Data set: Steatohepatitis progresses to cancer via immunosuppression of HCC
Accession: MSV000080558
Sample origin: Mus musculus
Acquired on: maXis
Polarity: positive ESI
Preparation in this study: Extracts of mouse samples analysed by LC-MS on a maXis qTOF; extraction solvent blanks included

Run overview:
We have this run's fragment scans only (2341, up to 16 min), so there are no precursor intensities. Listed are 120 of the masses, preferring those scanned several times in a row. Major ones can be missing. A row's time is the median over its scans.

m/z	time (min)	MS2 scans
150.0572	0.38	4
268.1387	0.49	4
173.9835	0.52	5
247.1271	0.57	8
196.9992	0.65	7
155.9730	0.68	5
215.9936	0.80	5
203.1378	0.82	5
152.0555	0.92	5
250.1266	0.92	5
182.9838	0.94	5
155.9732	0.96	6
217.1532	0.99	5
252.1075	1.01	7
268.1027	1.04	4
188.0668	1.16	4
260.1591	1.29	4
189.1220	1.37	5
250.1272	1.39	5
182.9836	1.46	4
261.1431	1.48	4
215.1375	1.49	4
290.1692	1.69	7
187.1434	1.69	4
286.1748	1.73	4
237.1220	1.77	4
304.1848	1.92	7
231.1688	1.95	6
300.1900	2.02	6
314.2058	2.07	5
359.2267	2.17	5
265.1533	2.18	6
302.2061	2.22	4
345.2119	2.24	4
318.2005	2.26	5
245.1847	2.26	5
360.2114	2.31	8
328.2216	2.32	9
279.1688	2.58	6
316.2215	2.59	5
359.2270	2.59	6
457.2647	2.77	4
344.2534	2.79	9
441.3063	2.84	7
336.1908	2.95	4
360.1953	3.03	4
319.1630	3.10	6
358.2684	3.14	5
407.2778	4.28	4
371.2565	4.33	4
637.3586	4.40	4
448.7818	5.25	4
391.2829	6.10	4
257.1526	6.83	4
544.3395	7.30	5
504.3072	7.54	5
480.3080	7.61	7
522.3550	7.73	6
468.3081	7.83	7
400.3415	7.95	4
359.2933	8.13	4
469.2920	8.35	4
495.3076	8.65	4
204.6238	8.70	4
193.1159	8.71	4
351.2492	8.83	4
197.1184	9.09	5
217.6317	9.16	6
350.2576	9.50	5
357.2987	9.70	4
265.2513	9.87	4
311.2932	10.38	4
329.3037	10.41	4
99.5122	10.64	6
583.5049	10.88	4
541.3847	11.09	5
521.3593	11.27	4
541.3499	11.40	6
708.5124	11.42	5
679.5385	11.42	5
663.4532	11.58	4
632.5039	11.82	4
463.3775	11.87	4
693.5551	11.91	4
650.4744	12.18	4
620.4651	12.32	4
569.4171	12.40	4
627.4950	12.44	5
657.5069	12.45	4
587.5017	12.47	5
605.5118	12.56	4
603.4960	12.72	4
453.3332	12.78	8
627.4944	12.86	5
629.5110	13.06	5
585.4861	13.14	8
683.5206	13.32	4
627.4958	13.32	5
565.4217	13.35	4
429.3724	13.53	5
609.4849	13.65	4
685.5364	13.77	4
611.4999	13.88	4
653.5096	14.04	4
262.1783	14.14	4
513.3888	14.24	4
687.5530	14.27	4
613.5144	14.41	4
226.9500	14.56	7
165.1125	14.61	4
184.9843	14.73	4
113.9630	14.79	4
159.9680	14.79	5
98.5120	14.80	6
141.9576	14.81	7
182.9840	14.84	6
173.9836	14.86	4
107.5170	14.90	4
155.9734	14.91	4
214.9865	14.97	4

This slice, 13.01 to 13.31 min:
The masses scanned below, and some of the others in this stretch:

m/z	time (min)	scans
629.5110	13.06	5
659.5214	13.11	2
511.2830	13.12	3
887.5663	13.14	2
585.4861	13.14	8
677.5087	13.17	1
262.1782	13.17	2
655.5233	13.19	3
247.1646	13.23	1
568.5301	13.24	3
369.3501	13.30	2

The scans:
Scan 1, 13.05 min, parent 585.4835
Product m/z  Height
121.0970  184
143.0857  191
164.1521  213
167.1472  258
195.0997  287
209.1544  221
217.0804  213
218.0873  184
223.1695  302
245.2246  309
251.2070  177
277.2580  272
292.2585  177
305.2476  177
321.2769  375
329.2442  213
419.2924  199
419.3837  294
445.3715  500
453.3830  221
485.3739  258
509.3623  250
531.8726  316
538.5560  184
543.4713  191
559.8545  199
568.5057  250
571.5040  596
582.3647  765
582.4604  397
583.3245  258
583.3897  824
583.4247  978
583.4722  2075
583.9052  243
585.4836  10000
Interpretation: Tentative composition C38H65O4+. This scan alone may not settle the call.

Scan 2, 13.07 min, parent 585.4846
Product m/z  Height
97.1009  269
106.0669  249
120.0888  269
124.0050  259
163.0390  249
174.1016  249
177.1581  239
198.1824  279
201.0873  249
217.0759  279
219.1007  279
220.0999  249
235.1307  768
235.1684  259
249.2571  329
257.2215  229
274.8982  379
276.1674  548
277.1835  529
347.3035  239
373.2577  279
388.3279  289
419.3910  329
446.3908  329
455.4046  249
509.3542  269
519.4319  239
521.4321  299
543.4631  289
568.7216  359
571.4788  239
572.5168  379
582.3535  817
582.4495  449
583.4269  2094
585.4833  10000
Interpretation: Tentative composition C38H65O4+. This scan alone may not settle the call.

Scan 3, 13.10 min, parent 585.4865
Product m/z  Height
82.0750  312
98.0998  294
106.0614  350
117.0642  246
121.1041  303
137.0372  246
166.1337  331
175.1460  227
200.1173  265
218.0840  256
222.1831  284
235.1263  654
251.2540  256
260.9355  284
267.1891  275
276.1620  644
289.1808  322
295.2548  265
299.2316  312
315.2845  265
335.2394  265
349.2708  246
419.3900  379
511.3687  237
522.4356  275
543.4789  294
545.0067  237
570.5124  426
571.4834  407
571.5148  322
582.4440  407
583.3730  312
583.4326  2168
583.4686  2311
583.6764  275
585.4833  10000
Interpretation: Tentative composition C38H65O4+. This scan alone may not settle the call.

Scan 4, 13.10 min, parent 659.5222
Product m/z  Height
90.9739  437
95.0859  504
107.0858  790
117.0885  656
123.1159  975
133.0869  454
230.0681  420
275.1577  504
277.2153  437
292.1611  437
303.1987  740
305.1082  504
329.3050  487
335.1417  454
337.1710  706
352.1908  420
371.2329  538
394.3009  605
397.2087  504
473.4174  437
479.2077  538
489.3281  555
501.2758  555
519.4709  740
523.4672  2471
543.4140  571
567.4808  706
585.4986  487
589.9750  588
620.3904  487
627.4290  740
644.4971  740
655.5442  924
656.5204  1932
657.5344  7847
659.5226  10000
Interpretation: Tentative composition C39H72NaO6+. Another ion of the same compound would help confirm this.

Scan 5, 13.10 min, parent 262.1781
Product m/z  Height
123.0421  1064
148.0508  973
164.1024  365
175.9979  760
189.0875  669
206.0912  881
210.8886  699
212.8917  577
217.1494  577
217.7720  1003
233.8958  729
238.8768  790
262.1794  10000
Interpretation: Tentative composition C16H24NO2+. This scan alone may not settle the call.

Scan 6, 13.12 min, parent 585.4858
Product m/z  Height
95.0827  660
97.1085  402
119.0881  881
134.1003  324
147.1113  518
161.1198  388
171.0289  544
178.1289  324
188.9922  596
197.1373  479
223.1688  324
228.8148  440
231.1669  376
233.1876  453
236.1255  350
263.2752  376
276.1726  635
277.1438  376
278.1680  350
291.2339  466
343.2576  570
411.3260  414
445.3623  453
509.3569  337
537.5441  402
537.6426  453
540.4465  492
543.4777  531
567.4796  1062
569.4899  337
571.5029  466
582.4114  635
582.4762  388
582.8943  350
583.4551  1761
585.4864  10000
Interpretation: Tentative composition C38H65O4+. This scan alone may not settle the call.

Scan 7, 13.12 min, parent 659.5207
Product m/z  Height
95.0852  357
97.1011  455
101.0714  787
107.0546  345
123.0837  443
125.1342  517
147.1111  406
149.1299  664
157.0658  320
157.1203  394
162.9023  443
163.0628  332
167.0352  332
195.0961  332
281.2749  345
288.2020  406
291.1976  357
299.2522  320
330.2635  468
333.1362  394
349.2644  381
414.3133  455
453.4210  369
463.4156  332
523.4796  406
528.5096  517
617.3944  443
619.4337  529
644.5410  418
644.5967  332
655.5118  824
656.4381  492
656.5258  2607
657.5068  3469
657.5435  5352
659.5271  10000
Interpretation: Low-mass fragments fit 101.0714 C4H9N2O+, 97.1011 C7H13+. No formula scored well. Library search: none.

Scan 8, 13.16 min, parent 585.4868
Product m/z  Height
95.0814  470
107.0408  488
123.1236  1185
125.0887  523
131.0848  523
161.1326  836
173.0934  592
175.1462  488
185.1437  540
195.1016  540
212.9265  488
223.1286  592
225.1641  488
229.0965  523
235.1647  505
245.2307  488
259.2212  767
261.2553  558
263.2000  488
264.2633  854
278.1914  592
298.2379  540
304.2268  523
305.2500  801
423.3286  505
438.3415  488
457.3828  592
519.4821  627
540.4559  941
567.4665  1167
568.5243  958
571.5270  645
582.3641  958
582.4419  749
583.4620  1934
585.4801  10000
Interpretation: Tentative composition C38H65O4+. This scan alone may not settle the call.

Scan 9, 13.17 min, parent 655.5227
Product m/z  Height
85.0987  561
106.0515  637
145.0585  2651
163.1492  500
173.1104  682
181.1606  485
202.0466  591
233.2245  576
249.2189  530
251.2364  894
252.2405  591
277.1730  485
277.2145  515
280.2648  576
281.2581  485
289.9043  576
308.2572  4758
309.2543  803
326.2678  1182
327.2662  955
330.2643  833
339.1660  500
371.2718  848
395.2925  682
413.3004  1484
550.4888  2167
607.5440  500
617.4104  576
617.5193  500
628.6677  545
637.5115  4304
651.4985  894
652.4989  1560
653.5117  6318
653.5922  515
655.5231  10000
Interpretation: The ion is C37H71N2O7+. Likely class: Carboxylic acids and derivatives.
Peak assignments:
655.5231 C37H71N2O7+ precursor
637.5115 C37H69N2O6+
413.3004 C22H41N2O5+
395.2925 C22H39N2O4+
330.2643 C18H36NO4+
327.2662 C23H35O+
326.2678 C19H36NO3+
308.2572 C19H34NO2+
281.2581 C17H33N2O+
280.2648 C18H34NO+
277.2145 C18H29O2+
277.1730 C12H25N2O5+
251.2364 C17H31O+
249.2189 C17H29O+
233.2245 C17H29+
145.0585 C5H9N2O3+

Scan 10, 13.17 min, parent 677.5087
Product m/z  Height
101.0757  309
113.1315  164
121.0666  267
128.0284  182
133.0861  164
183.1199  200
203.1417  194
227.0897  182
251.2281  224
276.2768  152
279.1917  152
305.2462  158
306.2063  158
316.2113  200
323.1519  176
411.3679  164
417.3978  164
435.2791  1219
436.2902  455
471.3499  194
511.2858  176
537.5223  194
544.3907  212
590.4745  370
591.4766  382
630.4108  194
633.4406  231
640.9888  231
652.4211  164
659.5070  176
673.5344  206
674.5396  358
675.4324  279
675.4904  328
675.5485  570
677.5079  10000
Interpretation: Likely formula C37H70N2O7 ([M+Na]+, ion C37H70N2NaO7+). This scan alone may not settle the call.
Ranked candidates for C37H70N2O7 [M+Na]+:
CC(C)CCCCCCCCCCCC(=O)OC(CCCCCCCCCCCC(C)C)CC(=O)NCC(=O)NC(CO)C(=O)O, p=35%
NAGlySer 15:0/17:0, CCCCCCCCCCCCCCC(=O)OC(CCCCCCCC)CCCCCCCC(=O)NCC(=O)NC(CO)C(=O)O, p=8%
CCCC(C)CCCCCCCCCC(CC(=O)NCC(=O)NC(CO)C(=O)O)OC(=O)CCCCCCCCCCCC(C)C, p=5%
other, p=52%
Peak assignments:
677.5079 C37H70N2NaO7+ precursor
633.4406 C34H62N2NaO7+
544.3907 C31H55NNaO5+
537.5223 C35H69O3+
471.3499 C27H48N2NaO3+
435.2791 C22H40N2NaO5+
411.3679 C26H48N2Na+
316.2113 C16H30NO5+
306.2063 C18H28NO3+
113.1315 C8H17+

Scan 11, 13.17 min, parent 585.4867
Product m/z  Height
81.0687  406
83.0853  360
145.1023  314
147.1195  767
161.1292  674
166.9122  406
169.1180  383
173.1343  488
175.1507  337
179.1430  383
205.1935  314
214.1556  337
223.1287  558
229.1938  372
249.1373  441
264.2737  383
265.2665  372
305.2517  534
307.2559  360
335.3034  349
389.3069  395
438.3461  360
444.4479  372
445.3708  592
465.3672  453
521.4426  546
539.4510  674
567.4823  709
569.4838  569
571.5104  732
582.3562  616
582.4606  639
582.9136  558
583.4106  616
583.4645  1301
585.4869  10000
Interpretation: Tentative composition C38H65O4+. This scan alone may not settle the call.

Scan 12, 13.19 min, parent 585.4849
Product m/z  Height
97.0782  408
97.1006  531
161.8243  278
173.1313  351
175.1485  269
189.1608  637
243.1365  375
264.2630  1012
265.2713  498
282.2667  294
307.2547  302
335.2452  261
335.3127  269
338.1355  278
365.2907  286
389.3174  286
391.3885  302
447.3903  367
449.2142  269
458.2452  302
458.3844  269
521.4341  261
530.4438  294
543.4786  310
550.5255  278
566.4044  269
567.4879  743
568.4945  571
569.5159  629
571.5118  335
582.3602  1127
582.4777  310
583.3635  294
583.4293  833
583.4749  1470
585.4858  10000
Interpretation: Tentative composition C38H65O4+. This scan alone may not settle the call.

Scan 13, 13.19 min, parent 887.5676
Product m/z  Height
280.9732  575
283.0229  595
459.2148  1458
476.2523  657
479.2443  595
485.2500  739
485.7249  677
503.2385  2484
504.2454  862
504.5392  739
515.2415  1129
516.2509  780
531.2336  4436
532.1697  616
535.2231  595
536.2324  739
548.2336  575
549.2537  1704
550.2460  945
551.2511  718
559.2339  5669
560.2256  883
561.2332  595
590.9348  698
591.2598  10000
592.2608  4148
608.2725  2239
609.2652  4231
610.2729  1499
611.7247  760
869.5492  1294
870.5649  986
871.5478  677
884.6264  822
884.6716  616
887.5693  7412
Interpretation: Tentative composition C55H75N4O6+. Likely class: Tetrapyrroles and derivatives.
Ranked candidates for C55H74N4O6 [M+H]+:
Bacteriochlorophyll B, CC=C1c2cc3[nH]c4c(c3C)C(=O)C(C(=O)OC)c4c3nc(cc4[nH]c(cc(n2)C1C)c(C(C)=O)c4C)C(C)C3CCC(=O)OCC=C(C)CCCC(C)CCCC(C)CCCC(C)C, p=15%
C=Cc1c(=CO)c2cc3nc(c4c5nc(cc6[nH]c(cc1[nH]2)c(C)c6CC)=C(C)C5=C(O)C4C(=O)OC)C(CCC(=O)OCC=C(C)CCCC(C)CCCC(C)CCCC(C)C)C3C, p=5%
C=CC1=C(C)c2cc3[nH]c(c4c5[nH]c(cc6nc(cc1n2)C(CO)=C6CC)c(C)c5C(O)=C4C(=O)OC)C(CCC(=O)OCC=C(C)CCCC(C)CCCC(C)CCCC(C)C)C3C, p=4%
C=Cc1c(C)c2cc3nc(c4c5[nH]c(cc6nc(cc1[nH]2)C(CO)=C6CC)c(C)c5C(O)=C4C(=O)OC)C(CCC(=O)OCC=C(C)CCCC(C)CCCC(C)CCCC(C)C)C3C, p=4%
other, p=72%
Peak assignments:
887.5693 C55H75N4O6+ precursor
869.5492 C55H73N4O5+
609.2652 C35H37N4O6+
608.2725 C36H38N3O6+
591.2598 C35H35N4O5+
561.2332 C35H33N2O5+
559.2339 C34H31N4O4+
551.2511 C34H35N2O5+
535.2231 C33H31N2O5+
532.1697 C33H26NO6+
531.2336 C33H31N4O3+

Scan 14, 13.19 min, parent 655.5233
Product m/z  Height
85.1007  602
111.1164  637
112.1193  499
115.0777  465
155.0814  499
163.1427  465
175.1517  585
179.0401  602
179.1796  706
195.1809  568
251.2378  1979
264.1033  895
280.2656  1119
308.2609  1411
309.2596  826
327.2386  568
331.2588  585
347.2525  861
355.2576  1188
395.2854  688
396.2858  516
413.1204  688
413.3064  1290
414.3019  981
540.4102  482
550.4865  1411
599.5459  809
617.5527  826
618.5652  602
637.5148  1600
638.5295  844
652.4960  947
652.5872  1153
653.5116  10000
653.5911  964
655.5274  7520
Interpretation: Elutes with scan 10, and the two masses fit one molecule, C37H70N2O7, as [M+Na]+ there and [M+H]+ here. The ion is then C37H71N2O7+.

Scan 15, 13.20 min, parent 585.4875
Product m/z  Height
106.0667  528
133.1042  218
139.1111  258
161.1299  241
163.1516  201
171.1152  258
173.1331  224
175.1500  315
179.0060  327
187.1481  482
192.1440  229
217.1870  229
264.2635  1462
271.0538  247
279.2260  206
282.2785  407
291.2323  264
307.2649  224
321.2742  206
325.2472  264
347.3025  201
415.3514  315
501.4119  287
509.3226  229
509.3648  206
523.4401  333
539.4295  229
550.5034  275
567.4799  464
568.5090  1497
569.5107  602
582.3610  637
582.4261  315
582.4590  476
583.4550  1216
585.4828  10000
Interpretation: Tentative composition C38H65O4+. This scan alone may not settle the call.

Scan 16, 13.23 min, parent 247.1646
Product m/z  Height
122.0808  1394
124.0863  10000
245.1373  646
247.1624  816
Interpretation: Tentative composition C12H19N6+. This scan alone may not settle the call.
Peak assignments:
247.1624 C12H19N6+ precursor
124.0863 C6H10N3+

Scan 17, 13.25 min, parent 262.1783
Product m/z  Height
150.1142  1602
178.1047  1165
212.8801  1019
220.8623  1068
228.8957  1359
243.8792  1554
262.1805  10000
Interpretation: The ion is C16H24NO2+. This scan alone may not settle the call.

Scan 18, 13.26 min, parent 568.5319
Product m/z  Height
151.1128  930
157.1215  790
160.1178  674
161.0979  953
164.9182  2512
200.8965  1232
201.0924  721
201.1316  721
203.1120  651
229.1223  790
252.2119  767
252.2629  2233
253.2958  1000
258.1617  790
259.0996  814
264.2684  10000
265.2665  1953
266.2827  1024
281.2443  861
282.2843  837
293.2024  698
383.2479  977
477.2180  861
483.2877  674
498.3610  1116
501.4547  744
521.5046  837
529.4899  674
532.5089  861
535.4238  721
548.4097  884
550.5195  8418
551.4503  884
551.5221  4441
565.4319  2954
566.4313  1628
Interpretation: Probably Cer 35:1;O3, C35H69NO4, as [M+H]+.
Peak assignments:
550.5195 C35H68NO3+
532.5089 C35H66NO2+
281.2443 C18H33O2+
266.2827 C18H36N+
264.2684 C18H34N+
157.1215 C9H17O2+

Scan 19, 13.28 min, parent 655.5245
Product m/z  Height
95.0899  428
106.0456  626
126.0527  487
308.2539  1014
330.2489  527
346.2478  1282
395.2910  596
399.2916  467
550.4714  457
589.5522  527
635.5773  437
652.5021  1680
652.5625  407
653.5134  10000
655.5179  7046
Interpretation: Comes out with scan 10, and together they fit one molecule, C37H70N2O7, as [M+Na]+ there and [M+H]+ here. That would make the ion C37H71N2O7+.

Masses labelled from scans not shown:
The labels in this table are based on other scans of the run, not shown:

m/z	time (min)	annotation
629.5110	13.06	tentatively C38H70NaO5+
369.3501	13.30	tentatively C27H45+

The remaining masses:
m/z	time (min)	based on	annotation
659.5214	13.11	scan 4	tentatively C39H72NaO6+
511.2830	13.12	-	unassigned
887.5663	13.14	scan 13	tentatively C55H75N4O6+
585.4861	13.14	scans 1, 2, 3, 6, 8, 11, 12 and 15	tentatively C38H65O4+
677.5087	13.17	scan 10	probably C37H70N2O7 [M+Na]+
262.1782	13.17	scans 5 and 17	tentatively C16H24NO2+
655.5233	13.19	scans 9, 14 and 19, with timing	probably [M+H]+ of the molecule that gives 677.5087 (C37H70N2O7)
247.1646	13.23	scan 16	tentatively C12H19N6+
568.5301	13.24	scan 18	likely Cer 35:1;O3, C35H69NO4 [M+H]+

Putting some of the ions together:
- At 13.17 min, 2 masses probably come from one molecule, C37H70N2O7: 677.5087 [M+Na]+ and 655.5233 [M+H]+.